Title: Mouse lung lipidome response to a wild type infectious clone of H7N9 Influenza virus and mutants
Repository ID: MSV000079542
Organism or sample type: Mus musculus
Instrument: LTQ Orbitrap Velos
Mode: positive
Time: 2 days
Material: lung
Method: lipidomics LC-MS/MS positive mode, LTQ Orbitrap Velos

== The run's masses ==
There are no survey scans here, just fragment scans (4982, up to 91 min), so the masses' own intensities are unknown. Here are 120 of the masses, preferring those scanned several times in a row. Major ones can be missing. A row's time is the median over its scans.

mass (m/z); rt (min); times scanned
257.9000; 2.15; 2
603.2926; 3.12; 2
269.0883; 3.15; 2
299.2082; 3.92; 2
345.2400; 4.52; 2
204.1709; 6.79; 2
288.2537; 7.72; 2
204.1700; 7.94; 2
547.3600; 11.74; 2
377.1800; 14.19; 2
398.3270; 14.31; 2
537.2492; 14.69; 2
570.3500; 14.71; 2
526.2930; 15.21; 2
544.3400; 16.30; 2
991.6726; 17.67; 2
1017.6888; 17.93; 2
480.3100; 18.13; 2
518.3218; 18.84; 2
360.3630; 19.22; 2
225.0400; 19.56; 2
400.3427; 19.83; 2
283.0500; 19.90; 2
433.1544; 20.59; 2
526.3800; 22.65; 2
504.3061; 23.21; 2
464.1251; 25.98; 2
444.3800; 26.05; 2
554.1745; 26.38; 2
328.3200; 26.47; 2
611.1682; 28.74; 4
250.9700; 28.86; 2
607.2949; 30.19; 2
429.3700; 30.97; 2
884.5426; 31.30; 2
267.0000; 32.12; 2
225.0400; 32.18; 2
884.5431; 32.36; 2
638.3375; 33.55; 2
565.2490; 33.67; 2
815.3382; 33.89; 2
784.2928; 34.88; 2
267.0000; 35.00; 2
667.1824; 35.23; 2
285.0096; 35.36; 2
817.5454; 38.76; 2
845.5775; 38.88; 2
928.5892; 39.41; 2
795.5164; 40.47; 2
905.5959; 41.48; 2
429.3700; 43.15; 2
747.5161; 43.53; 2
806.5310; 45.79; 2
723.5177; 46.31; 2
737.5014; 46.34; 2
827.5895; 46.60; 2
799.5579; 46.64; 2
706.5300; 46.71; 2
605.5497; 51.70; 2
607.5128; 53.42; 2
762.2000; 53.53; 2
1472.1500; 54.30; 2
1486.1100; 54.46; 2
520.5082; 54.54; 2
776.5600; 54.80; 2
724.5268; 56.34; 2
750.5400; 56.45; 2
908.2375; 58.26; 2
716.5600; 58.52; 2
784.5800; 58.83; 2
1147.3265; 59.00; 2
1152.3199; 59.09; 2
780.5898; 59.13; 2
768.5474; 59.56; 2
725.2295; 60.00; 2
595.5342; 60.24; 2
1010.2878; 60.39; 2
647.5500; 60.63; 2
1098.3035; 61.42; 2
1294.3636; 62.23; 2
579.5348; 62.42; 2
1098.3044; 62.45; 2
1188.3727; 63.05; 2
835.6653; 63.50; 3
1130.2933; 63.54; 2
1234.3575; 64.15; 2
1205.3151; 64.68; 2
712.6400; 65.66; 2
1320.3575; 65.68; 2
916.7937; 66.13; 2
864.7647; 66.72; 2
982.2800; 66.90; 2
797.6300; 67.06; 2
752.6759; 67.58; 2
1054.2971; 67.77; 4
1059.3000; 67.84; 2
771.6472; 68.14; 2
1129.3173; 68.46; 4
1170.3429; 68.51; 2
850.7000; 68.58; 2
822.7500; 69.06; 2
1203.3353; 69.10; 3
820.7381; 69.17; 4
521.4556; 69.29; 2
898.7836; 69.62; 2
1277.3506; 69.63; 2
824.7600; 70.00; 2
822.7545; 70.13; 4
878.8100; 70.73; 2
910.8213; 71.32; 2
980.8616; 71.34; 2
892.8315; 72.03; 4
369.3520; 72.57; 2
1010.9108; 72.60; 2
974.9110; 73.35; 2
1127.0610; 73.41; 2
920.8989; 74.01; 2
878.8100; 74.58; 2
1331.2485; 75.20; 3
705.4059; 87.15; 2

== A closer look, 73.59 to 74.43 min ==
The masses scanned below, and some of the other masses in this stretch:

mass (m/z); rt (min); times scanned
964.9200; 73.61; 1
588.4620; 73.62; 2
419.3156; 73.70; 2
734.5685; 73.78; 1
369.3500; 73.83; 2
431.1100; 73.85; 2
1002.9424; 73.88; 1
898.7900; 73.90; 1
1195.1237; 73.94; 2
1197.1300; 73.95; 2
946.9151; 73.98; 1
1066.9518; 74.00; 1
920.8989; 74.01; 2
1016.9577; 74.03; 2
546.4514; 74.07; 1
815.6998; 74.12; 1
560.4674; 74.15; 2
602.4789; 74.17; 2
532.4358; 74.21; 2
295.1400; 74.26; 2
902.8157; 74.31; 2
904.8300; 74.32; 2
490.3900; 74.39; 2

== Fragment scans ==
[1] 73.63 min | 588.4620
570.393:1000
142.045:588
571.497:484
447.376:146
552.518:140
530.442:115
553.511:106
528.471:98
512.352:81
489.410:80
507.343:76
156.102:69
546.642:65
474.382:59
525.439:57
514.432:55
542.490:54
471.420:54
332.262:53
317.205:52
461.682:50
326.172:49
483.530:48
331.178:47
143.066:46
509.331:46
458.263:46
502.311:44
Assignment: Tentative composition C36H62NO5+. A better scan would help confirm this. Some main peaks are unassigned, so the spectrum may be mixed.

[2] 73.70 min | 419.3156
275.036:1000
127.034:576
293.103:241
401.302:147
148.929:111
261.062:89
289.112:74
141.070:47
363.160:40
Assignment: Ion formula C26H43O4+; adduct and structure open. A better scan would help confirm this. Some main peaks are unassigned, so the spectrum may be mixed.

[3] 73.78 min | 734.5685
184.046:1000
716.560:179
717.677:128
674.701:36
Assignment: Ion formula C40H81NO8P+; adduct and structure open.

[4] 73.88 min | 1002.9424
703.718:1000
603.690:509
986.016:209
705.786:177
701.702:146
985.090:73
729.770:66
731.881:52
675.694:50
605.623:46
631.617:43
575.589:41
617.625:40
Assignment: Tentative composition C64H124NO6+. Confidence 0.87.
Peak formulas, by exact mass:
- m/z 705.786 C49H101O+
- m/z 617.625 C42H81O2+
- m/z 605.623 C41H81O2+

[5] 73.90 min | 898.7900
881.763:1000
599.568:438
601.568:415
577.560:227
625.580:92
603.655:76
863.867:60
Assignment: Tentative composition C57H104NO6+. A better scan would help confirm this. Confidence 0.71.
Peak formulas, by exact mass:
- m/z 881.763 C57H101O6+
- m/z 599.568 C40H73NO2+•
- m/z 577.560 C41H71N+•

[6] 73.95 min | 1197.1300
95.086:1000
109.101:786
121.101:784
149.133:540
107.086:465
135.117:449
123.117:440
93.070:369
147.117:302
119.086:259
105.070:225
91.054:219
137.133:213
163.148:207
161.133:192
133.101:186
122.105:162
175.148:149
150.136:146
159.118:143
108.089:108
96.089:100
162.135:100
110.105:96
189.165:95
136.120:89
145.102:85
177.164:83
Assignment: By mass alone: 163.148 C12H19+, 161.133 C12H17+, 149.133 C11H17+, 147.117 C11H15+, 145.102 C11H13+, 137.133 C10H17+, 135.117 C10H15+, 133.101 C10H13+, 123.117 C9H15+, 121.101 C9H13+, 119.086 C9H11+, 109.101 C8H13+, 107.086 C8H11+, 105.070 C8H9+, 95.086 C7H11+, 93.070 C7H9+, 91.054 C7H7+. Often a marker: 91.054 (benzyl or tropylium); isomers are possible.

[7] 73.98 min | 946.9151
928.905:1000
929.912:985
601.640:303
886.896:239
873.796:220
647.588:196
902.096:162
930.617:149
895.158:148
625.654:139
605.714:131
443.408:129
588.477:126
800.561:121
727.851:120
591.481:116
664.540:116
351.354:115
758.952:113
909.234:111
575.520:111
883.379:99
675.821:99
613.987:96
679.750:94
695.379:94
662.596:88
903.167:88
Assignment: Tentatively CCCCCCCCCCCCCCCCCCC(=O)OCCCCCCCCCCCC=CCCCCCCCCCC(=O)NC(CO)C(O)CCCCCCCCCCCCCCCC or a related isomer (C61H119NO5, [M+H]+). Confidence 0.50. Likely class: Fatty Acyls.
Peak formulas, by exact mass:
- m/z 928.905 C61H118NO4+
- m/z 886.896 C59H116NO3+
- m/z 647.588 C41H77NO4+•
- m/z 443.408 C27H55O4+
Structure candidates for C61H119NO5 [M+H]+, most likely first:
- CCCCCCCCCCCCCCCCCCC(=O)OCCCCCCCCCCCC=CCCCCCCCCCC(=O)NC(CO)C(O)CCCCCCCCCCCCCCCC: 5%
- CCCCCCCCCCCCCCCCCCCCCCCCCC(O)C(CO)NC(=O)CCCCCCC=CCCCCOC(=O)CCCCCCCCCCCCCCCCCCC: 4%
- CCCCCCCCCCCCCCCCCCCCCCCC(O)C(CO)NC(=O)CCCCCCCC=CCCCCCOC(=O)CCCCCCCCCCCCCCCCCCC: 4%
- none of these: 87%

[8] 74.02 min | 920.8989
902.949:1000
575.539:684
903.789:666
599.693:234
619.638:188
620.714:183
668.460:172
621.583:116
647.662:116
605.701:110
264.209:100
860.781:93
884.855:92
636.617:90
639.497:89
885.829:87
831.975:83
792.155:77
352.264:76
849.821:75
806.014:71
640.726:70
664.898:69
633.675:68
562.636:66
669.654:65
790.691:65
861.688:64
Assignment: Tentative composition C59H118NO5+. A better scan would help confirm this.

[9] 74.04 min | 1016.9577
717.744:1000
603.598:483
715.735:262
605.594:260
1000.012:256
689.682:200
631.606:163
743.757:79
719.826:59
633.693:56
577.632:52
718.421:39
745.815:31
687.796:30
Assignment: Ion formula C65H126NO6+; adduct and structure open. A better scan would help confirm this.

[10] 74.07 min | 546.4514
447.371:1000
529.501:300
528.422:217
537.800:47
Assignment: Tentative composition C34H60NO4+. Confidence 0.54.
Peak formulas, by exact mass:
- m/z 447.371 C28H49NO3+•

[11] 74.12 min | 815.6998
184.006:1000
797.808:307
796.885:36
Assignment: Tentative composition C47H96N2O6P+. A better scan would help confirm this.

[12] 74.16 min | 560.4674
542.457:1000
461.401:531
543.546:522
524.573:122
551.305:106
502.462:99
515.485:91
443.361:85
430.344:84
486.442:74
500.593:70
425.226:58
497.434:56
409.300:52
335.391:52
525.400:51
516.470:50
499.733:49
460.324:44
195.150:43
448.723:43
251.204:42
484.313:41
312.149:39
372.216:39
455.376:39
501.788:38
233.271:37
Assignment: Tentative composition C35H62NO4+. Confidence 0.80.
Peak formulas, by exact mass:
- m/z 542.457 C35H60NO3+
- m/z 502.462 C33H60NO2+
- m/z 497.434 C34H57O2+
- m/z 461.401 C30H53O3+

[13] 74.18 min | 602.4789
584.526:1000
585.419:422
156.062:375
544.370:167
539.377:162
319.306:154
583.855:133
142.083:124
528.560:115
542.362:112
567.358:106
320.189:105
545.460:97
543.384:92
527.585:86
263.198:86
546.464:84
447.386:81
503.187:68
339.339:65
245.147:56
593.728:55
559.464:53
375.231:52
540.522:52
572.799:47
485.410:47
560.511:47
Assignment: Tentative composition C37H64NO5+. A better scan would help confirm this.

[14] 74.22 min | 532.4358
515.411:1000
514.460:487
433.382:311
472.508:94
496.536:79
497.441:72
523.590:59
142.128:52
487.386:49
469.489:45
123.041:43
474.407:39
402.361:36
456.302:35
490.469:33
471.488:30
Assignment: Tentative composition C33H58NO4+. Confidence 0.79.
Peak formulas, by exact mass:
- m/z 515.411 C33H55O4+
- m/z 433.382 C32H49+

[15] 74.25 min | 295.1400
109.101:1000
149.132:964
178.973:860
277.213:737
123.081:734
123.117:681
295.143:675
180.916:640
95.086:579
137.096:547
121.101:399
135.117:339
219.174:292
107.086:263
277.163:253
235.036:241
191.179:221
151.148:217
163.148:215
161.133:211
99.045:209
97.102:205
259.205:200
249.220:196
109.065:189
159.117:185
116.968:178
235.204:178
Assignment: By mass alone: 163.148 C12H19+, 161.133 C12H17+, 159.117 C12H15+, 149.132 C11H17+, 135.117 C10H15+, 123.117 C9H15+, 123.081 C8H11O+, 121.101 C9H13+, 109.101 C8H13+, 107.086 C8H11+, 99.045 C5H7O2+, 97.102 C7H13+, 95.086 C7H11+.

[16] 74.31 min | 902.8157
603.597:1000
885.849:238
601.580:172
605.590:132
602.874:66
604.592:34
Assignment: Tentative composition C57H108NO6+. A better scan would help confirm this. Confidence 0.81.
Peak formulas, by exact mass:
- m/z 605.590 C40H77O3+

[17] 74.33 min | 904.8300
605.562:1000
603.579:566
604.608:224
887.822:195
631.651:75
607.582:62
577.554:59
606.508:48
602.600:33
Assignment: Tentative composition C57H110NO6+.

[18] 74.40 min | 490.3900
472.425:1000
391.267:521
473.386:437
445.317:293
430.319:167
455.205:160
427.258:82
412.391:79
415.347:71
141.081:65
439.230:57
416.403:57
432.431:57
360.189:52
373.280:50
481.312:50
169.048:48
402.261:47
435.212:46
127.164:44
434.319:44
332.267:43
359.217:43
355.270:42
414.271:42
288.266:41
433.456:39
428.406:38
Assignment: Tentative composition C30H52NO4+.

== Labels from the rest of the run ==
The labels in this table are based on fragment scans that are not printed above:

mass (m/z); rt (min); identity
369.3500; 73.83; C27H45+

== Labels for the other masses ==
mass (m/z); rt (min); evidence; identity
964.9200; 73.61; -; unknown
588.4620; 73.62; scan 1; tentatively C36H62NO5+ (the spectrum may be mixed)
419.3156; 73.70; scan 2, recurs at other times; probably C26H43O4+ (the spectrum may be mixed) (perhaps background, or a peak's tail)
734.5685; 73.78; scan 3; probably C40H81NO8P+
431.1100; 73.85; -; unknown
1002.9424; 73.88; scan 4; tentatively C64H124NO6+
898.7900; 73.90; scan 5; tentatively C57H104NO6+
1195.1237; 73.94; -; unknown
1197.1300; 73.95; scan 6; unknown
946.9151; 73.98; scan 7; tentatively CCCCCCCCCCCCCCCCCCC(=O)OCCCCCCCCCCCC=CCCCCCCCCCC(=O)NC(CO)C(O)CCCCCCCCCCCCCCCC or an isomer, C61H119NO5 [M+H]+
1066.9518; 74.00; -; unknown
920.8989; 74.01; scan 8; tentatively C59H118NO5+
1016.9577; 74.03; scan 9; probably C65H126NO6+
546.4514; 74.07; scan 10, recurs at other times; tentatively C34H60NO4+ (perhaps background, or a peak's tail)
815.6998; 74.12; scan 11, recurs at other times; tentatively C47H96N2O6P+ (perhaps background, or a peak's tail)
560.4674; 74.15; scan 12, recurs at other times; tentatively C35H62NO4+ (perhaps background, or a peak's tail)
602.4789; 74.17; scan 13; tentatively C37H64NO5+
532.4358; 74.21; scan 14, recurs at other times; tentatively C33H58NO4+ (perhaps background, or a peak's tail)
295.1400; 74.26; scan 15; unknown
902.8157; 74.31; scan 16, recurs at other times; tentatively C57H108NO6+ (perhaps background, or a peak's tail)
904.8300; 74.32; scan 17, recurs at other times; tentatively C57H110NO6+ (perhaps background, or a peak's tail)
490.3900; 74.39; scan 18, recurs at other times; tentatively C30H52NO4+ (perhaps background, or a peak's tail)